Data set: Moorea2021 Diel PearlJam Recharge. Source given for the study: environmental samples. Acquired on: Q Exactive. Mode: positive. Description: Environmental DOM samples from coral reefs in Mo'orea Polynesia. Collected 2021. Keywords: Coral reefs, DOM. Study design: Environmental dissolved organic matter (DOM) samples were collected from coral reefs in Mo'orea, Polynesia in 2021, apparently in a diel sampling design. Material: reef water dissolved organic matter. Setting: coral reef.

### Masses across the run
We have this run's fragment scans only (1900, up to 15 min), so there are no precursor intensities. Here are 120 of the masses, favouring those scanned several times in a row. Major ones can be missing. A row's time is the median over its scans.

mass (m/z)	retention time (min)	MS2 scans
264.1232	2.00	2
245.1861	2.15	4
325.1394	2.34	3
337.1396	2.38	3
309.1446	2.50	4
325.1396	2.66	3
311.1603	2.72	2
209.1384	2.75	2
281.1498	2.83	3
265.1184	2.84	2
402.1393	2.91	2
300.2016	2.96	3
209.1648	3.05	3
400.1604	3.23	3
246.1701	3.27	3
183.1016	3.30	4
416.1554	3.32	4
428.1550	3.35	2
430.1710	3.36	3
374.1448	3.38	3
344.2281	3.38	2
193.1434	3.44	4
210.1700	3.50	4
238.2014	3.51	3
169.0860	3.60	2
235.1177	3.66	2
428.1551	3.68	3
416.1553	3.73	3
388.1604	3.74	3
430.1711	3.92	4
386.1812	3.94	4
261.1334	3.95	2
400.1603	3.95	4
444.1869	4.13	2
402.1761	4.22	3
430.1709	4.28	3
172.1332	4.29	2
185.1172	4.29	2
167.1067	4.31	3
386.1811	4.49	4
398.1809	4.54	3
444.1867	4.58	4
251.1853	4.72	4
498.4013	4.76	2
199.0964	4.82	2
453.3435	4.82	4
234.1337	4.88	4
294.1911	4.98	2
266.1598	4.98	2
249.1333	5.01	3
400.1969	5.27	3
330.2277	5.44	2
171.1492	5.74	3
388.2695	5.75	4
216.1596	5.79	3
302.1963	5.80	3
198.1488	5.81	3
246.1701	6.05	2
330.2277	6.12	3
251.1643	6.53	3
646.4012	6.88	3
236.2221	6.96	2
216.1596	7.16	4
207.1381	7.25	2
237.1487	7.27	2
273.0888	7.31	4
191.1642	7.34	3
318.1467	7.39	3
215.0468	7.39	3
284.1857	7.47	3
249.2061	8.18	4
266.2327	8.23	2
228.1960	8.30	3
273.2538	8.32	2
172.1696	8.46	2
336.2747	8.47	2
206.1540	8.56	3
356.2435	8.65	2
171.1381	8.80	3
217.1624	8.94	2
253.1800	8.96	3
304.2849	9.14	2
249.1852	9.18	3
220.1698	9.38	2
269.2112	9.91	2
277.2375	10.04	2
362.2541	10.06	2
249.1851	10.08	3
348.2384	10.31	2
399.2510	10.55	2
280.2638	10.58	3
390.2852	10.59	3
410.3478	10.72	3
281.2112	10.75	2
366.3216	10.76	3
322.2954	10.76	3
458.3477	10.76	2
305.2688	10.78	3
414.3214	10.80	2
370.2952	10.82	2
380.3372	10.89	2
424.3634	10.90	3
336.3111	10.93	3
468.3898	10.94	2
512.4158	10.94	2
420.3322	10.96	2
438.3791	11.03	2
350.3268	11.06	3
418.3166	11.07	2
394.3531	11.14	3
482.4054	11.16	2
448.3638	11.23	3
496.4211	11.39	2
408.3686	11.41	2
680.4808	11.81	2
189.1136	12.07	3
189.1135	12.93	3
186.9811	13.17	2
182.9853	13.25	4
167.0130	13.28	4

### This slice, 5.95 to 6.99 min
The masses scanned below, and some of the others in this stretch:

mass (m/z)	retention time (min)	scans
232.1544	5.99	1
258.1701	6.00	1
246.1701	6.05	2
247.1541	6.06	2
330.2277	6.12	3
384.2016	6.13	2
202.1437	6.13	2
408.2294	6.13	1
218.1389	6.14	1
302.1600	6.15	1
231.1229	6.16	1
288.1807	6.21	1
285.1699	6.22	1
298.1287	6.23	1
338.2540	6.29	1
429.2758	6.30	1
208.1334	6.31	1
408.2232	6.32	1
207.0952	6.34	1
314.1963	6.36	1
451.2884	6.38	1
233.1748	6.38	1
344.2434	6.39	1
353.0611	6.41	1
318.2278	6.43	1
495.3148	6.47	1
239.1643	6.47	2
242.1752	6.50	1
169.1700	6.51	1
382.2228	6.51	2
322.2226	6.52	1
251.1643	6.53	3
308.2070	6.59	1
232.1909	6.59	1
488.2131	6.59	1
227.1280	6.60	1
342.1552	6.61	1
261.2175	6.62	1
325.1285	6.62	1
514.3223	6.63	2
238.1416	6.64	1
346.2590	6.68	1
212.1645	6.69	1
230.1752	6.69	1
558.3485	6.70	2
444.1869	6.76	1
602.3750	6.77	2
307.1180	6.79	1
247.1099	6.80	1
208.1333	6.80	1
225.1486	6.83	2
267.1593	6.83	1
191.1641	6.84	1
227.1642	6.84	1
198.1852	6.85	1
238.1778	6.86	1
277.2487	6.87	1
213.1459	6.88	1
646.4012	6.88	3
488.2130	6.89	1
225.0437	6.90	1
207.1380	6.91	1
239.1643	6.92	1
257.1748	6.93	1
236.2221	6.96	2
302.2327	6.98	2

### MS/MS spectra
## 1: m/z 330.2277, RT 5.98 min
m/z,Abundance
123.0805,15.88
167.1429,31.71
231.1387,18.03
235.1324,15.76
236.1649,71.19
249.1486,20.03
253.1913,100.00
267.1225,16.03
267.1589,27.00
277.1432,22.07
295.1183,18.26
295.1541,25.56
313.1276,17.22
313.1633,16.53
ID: Best ion formula, uncertain: C17H32NO5+. (p = 0.85).
Possible structures for C17H28O5 [M+NH4]+ (probability):
Arteether, CCOC1OC2OC3(C)CCC4C(C)CCC(C1C)C24OO3, p=9%
CCOC1OC(OC(C)=O)C23OCCC2C(C)CCC3C1C, p=4%
other, p=87%
Assigned peaks:
m/z 123.0805 C8H11O+
m/z 167.1429 C11H19O+
m/z 231.1387 C15H19O2+
m/z 235.1324 C14H19O3+
m/z 236.1649 C14H22NO2+
m/z 249.1486 C15H21O3+
m/z 267.1589 C15H23O4+

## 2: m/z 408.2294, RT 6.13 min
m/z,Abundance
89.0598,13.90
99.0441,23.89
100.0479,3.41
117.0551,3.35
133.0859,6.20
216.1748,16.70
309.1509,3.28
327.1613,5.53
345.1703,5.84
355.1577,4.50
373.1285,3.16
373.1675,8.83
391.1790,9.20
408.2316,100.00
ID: By mass alone: 133.0859 C6H13O3+, 117.0551 C5H9O3+, 99.0441 C5H7O2+, 89.0598 C4H9O2+. No confident formula. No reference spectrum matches.

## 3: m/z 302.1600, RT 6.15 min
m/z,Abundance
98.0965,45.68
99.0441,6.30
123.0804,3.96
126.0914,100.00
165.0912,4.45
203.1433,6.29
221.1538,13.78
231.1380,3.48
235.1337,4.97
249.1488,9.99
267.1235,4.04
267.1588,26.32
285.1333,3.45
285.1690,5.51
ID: Best ion formula, uncertain: C14H24NO6+. (p = 0.82).
Assigned peaks:
m/z 99.0441 C5H7O2+
m/z 165.0912 C10H13O2+
m/z 267.1235 C14H19O5+

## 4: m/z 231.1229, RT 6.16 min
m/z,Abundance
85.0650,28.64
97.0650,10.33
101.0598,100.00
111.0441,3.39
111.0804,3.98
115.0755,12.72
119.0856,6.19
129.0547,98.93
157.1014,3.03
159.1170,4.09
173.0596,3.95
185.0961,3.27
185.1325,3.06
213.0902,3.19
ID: Ion C11H19O5+, likely [M+H]+ of C11H18O5; structure open. (p = 0.76).
Assigned peaks:
m/z 85.0650 C5H9O+
m/z 97.0650 C6H9O+
m/z 101.0598 C5H9O2+
m/z 115.0755 C6H11O2+
m/z 119.0856 C9H11+
m/z 129.0547 C6H9O3+

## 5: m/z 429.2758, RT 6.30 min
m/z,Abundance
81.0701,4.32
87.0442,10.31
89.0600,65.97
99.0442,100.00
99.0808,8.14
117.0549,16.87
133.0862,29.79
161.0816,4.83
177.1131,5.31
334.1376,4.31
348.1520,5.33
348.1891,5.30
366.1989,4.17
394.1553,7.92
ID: By mass alone: 133.0862 C6H13O3+, 117.0549 C5H9O3+, 99.0808 C6H11O+, 99.0442 C5H7O2+, 89.0600 C4H9O2+, 87.0442 C4H7O2+. No confident formula. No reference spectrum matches.

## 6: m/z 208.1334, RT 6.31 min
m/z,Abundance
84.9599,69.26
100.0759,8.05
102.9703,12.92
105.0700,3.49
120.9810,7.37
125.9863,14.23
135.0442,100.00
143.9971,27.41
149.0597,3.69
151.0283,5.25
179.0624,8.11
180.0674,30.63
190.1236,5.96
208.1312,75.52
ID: Composition C12H18NO2+; not identified further.

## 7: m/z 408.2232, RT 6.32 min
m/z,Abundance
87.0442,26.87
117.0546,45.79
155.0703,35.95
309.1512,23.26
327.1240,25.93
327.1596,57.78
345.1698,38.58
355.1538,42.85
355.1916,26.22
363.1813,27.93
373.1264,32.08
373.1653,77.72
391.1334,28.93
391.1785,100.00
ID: Composition C18H34NO9+; not identified further. This scan alone may not settle the call.

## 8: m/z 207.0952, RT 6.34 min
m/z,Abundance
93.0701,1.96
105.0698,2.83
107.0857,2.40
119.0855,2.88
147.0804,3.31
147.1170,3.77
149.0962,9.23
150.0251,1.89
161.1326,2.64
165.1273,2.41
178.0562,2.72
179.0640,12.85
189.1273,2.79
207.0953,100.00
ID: Best ion formula, uncertain: C11H15N2S+. (p = 0.67).
Possible structures for C11H14N2S [M+H]+ (probability):
N,N-diethyl-1,3-benzothiazol-2-amine, CCN(CC)c1nc2ccccc2s1, p=14%
other, p=86%
Assigned peaks:
m/z 93.0701 C7H9+
m/z 105.0698 C8H9+
m/z 107.0857 C8H11+
m/z 119.0855 C9H11+
m/z 147.1170 C11H15+
m/z 150.0251 C7H6N2S+•
m/z 178.0562 C9H10N2S+•
m/z 179.0640 C9H11N2S+
m/z 207.0953 precursor

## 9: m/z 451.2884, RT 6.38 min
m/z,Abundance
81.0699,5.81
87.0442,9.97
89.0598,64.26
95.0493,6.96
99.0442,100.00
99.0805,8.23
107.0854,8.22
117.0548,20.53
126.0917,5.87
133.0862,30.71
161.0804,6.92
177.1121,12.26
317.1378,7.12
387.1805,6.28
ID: By mass alone: 133.0862 C6H13O3+, 126.0917 C7H12NO+, 117.0548 C5H9O3+, 107.0854 C8H11+, 99.0805 C6H11O+, 99.0442 C5H7O2+, 95.0493 C6H7O+, 89.0598 C4H9O2+, 87.0442 C4H7O2+, 81.0699 C6H9+. No confident formula. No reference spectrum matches.

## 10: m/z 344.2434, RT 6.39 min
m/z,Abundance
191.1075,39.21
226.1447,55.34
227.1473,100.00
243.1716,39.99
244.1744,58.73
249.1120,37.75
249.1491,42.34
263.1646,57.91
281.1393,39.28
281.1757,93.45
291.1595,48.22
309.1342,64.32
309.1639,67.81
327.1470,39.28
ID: Composition C18H34NO5+; not identified further. This scan alone may not settle the call.

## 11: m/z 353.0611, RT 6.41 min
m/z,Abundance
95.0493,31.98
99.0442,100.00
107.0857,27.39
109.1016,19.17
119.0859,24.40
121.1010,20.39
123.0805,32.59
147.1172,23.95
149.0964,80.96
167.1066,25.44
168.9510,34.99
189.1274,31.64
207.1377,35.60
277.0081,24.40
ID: By mass alone: 149.0964 C10H13O+, 147.1172 C11H15+, 123.0805 C8H11O+, 121.1010 C9H13+, 119.0859 C9H11+, 109.1016 C8H13+, 107.0857 C8H11+, 99.0442 C5H7O2+, 95.0493 C6H7O+. Ranked ion formulas (unconfirmed): C14H18BrN4O2+, score 0.42. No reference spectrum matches.

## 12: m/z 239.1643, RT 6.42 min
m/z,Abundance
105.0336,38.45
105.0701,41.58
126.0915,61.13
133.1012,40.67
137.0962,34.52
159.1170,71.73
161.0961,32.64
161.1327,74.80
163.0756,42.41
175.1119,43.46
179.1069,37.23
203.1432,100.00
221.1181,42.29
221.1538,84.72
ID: Ion C14H23O3+, likely [M+H]+ of C14H22O3; structure open. (p = 0.72).
Assigned peaks:
m/z 105.0336 C7H5O+
m/z 105.0701 C8H9+
m/z 133.1012 C10H13+
m/z 137.0962 C9H13O+
m/z 159.1170 C12H15+
m/z 161.0961 C11H13O+
m/z 161.1327 C12H17+
m/z 175.1119 C12H15O+
m/z 179.1069 C11H15O2+
m/z 203.1432 C14H19O+
m/z 221.1538 C14H21O2+

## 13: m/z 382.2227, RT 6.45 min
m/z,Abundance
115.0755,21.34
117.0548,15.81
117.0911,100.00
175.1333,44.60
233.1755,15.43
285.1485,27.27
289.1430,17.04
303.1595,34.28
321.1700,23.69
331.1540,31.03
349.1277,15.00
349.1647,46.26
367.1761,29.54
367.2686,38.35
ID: Ion C20H32NO6+, likely [M+NH4]+ of C20H28O6; structure open. (p = 0.78).
Assigned peaks:
m/z 115.0755 C6H11O2+
m/z 117.0548 C5H9O3+
m/z 117.0911 C6H13O2+
m/z 175.1333 C9H19O3+
m/z 233.1755 C12H25O4+
m/z 285.1485 C18H21O3+
m/z 289.1430 C17H21O4+
m/z 303.1595 C18H23O4+
m/z 321.1700 C18H25O5+

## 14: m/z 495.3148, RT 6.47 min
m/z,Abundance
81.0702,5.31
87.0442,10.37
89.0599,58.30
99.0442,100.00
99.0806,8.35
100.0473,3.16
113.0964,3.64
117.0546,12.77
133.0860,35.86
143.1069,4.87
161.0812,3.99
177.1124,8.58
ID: By mass alone: 133.0860 C6H13O3+, 117.0546 C5H9O3+, 99.0806 C6H11O+, 99.0442 C5H7O2+, 89.0599 C4H9O2+, 87.0442 C4H7O2+, 81.0702 C6H9+. Ranked ion formulas (unconfirmed): C24H47O10+, score 0.10. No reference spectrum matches.

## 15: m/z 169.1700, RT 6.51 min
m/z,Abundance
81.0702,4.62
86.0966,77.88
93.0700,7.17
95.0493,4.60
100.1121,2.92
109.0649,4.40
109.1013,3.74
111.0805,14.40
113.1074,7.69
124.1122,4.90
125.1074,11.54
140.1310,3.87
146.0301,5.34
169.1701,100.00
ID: Ion C10H21N2+, likely [M+H]+ of C10H20N2; structure open. (p = 0.86).
Assigned peaks:
m/z 81.0702 C6H9+
m/z 86.0966 C5H12N+
m/z 109.1013 C8H13+
m/z 113.1074 C6H13N2+
m/z 124.1122 C8H14N+
m/z 125.1074 C7H13N2+
m/z 169.1701 precursor

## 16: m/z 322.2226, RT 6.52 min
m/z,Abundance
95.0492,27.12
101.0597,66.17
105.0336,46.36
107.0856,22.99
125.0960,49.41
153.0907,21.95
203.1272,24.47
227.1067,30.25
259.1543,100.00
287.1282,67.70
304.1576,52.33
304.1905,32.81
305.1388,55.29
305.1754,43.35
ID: Best ion formula, uncertain: C15H32NO6+. (p = 0.63).
Assigned peaks:
m/z 95.0492 C6H7O+
m/z 101.0597 C5H9O2+
m/z 105.0336 C7H5O+
m/z 107.0856 C8H11+
m/z 125.0960 C8H13O+
m/z 153.0907 C9H13O2+
m/z 203.1272 C10H19O4+
m/z 259.1543 C13H23O5+

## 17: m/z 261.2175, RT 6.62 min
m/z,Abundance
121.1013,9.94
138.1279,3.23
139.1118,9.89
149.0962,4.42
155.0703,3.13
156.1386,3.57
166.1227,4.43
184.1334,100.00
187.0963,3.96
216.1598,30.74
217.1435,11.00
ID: Precursor loses C2H7N to 216.1598. By mass alone: 139.1118 C9H15O+. Ranked ion formulas (unconfirmed): C13H29N2O3+, score 0.29. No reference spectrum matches.

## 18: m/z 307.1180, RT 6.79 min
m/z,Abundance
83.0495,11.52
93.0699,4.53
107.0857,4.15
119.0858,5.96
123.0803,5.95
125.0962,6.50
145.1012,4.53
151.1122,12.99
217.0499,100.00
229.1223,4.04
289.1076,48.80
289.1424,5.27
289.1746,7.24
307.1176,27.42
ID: Composition C16H19O6+; not identified further. This scan alone may not settle the call. (p = 0.96).
Assigned peaks:
m/z 83.0495 C5H7O+
m/z 93.0699 C7H9+
m/z 107.0857 C8H11+
m/z 119.0858 C9H11+
m/z 123.0803 C8H11O+
m/z 125.0962 C8H13O+
m/z 145.1012 C11H13+
m/z 151.1122 C10H15O+
m/z 217.0499 C12H9O4+
m/z 229.1223 C15H17O2+
m/z 289.1076 C16H17O5+
m/z 307.1176 precursor

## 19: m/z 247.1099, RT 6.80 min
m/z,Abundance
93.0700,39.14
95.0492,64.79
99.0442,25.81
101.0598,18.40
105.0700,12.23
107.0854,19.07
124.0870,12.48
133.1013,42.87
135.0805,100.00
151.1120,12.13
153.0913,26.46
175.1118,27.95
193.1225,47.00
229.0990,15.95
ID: Precursor loses H2O to 229.0990. By mass alone: 151.1120 C10H15O+, 133.1013 C10H13+, 107.0854 C8H11+, 105.0700 C8H9+, 101.0598 C5H9O2+, 99.0442 C5H7O2+, 95.0492 C6H7O+, 93.0700 C7H9+. No confident formula. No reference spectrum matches.

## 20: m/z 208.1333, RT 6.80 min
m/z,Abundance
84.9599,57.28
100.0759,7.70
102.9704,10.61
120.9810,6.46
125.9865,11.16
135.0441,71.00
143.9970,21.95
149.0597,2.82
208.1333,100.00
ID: Composition C12H18NO2+; not identified further.

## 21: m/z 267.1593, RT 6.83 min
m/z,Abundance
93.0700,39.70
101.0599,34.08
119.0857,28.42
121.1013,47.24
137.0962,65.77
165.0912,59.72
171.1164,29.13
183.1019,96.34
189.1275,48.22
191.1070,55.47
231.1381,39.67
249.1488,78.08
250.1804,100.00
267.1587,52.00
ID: Composition C15H23O4+; not identified further. (p = 1.00).
Assigned peaks:
m/z 93.0700 C7H9+
m/z 101.0599 C5H9O2+
m/z 119.0857 C9H11+
m/z 121.1013 C9H13+
m/z 137.0962 C9H13O+
m/z 165.0912 C10H13O2+
m/z 171.1164 C13H15+
m/z 183.1019 C10H15O3+
m/z 189.1275 C13H17O+
m/z 191.1070 C12H15O2+
m/z 231.1381 C15H19O2+
m/z 249.1488 C15H21O3+
m/z 267.1587 precursor

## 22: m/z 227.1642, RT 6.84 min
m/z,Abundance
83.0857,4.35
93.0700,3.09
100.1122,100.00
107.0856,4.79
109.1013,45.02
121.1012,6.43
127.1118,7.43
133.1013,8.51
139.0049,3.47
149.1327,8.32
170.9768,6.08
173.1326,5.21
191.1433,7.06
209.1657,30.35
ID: Ion C13H23O3+, likely [M+H]+ of C13H22O3; structure open. Much of the strong signal is not assigned to this ion.

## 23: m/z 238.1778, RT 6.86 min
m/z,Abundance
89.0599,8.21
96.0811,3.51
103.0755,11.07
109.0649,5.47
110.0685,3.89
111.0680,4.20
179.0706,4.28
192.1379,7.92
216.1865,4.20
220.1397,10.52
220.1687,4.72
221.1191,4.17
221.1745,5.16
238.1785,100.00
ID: Composition C12H25NNaO2+; not identified further. Another ion of the same compound would help confirm this.

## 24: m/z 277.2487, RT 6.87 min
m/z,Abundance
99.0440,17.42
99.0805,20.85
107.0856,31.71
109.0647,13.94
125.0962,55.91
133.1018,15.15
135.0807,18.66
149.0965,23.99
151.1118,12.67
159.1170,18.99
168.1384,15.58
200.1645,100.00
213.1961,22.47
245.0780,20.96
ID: By mass alone: 99.0805 C6H11O+. Ranked ion formulas (unconfirmed): C14H33N2O3+, score 0.28. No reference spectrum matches.

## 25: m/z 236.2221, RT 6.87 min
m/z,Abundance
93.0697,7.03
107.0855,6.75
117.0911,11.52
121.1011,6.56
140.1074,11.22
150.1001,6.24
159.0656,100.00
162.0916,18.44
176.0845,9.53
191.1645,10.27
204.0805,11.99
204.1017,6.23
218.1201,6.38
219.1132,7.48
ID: Precursor loses C2H7N to 191.1645. No confident formula. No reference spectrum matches.

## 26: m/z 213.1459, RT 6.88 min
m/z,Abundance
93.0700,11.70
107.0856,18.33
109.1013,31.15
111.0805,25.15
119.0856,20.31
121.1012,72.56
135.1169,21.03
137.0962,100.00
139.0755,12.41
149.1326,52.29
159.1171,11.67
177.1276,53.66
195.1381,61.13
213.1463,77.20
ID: Composition C10H22NaO3+; not identified further. Another ion of the same compound would help confirm this.

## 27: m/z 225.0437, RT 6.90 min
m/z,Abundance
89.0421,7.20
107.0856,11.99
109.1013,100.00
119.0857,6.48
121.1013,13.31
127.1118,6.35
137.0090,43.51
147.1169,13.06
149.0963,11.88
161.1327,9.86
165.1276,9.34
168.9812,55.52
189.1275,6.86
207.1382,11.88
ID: Precursor loses C4H8 to 168.9812. No confident formula. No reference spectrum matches.

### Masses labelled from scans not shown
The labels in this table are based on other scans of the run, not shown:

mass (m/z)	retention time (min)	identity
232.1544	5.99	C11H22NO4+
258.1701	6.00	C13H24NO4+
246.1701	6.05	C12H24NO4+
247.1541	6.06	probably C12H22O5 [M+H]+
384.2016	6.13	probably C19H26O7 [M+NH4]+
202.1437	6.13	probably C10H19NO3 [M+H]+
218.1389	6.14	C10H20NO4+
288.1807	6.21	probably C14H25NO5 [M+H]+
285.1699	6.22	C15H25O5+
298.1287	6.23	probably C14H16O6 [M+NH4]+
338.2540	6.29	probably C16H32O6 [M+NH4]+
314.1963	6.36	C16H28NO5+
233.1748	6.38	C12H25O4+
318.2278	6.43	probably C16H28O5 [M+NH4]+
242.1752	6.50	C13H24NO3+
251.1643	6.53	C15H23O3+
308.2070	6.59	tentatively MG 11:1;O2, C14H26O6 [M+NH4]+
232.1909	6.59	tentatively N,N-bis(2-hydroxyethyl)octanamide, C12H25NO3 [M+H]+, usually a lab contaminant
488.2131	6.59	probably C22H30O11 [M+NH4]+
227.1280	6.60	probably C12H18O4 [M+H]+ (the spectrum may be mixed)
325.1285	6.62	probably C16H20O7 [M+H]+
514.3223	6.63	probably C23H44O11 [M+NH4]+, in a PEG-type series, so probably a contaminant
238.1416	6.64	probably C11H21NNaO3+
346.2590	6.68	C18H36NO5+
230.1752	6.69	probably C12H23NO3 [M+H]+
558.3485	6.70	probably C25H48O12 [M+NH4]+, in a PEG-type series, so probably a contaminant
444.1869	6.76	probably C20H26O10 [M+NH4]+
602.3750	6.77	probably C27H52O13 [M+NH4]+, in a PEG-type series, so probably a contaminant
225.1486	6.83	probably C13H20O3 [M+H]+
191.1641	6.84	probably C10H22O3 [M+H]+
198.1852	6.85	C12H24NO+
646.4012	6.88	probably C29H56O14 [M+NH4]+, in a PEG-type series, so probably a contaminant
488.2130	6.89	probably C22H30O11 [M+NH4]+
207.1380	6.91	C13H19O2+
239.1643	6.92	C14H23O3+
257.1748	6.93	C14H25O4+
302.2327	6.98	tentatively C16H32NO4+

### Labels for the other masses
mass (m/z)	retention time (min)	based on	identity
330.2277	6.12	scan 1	tentatively C17H32NO5+
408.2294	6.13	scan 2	unlabelled
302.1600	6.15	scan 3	tentatively C14H24NO6+
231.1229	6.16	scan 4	probably C11H18O5 [M+H]+
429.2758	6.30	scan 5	unlabelled
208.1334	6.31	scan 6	probably C12H18NO2+
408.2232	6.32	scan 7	probably C18H34NO9+
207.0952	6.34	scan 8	tentatively C11H15N2S+
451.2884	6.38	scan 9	unlabelled
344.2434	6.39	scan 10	probably C18H34NO5+
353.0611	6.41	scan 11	unlabelled
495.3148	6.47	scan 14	unlabelled
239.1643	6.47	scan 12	probably C14H22O3 [M+H]+
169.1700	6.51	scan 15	probably C10H20N2 [M+H]+
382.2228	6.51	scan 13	probably C20H28O6 [M+NH4]+
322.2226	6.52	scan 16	tentatively C15H32NO6+
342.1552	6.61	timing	probably [M+NH4]+ of the molecule that gives 325.1285 (C16H20O7)
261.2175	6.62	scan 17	unlabelled
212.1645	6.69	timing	probably [M+H-H2O]+ of the molecule that gives 230.1752 (C12H23NO3)
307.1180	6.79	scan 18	probably C16H19O6+
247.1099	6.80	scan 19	unlabelled
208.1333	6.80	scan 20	probably C12H18NO2+
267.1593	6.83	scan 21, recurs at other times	C15H23O4+ (perhaps background, or a peak's tail)
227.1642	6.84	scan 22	probably C13H22O3 [M+H]+ (the spectrum may be mixed)
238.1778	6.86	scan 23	probably C12H25NNaO2+
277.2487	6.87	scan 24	unlabelled
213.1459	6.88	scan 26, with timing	probably [M+Na]+ of the molecule that gives 191.1641 (C10H22O3)
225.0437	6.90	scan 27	unlabelled
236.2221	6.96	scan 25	unlabelled

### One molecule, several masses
- At 6.62 min, 2 masses probably come from one molecule, C16H20O7: 325.1285 [M+H]+ and 342.1552 [M+NH4]+.
- At 6.69 min, 2 masses probably come from one molecule, C12H23NO3: 230.1752 [M+H]+ and 212.1645 [M+H-H2O]+.
- At 6.84 min, 2 masses probably come from one molecule, C10H22O3: 191.1641 [M+H]+ and 213.1459 [M+Na]+.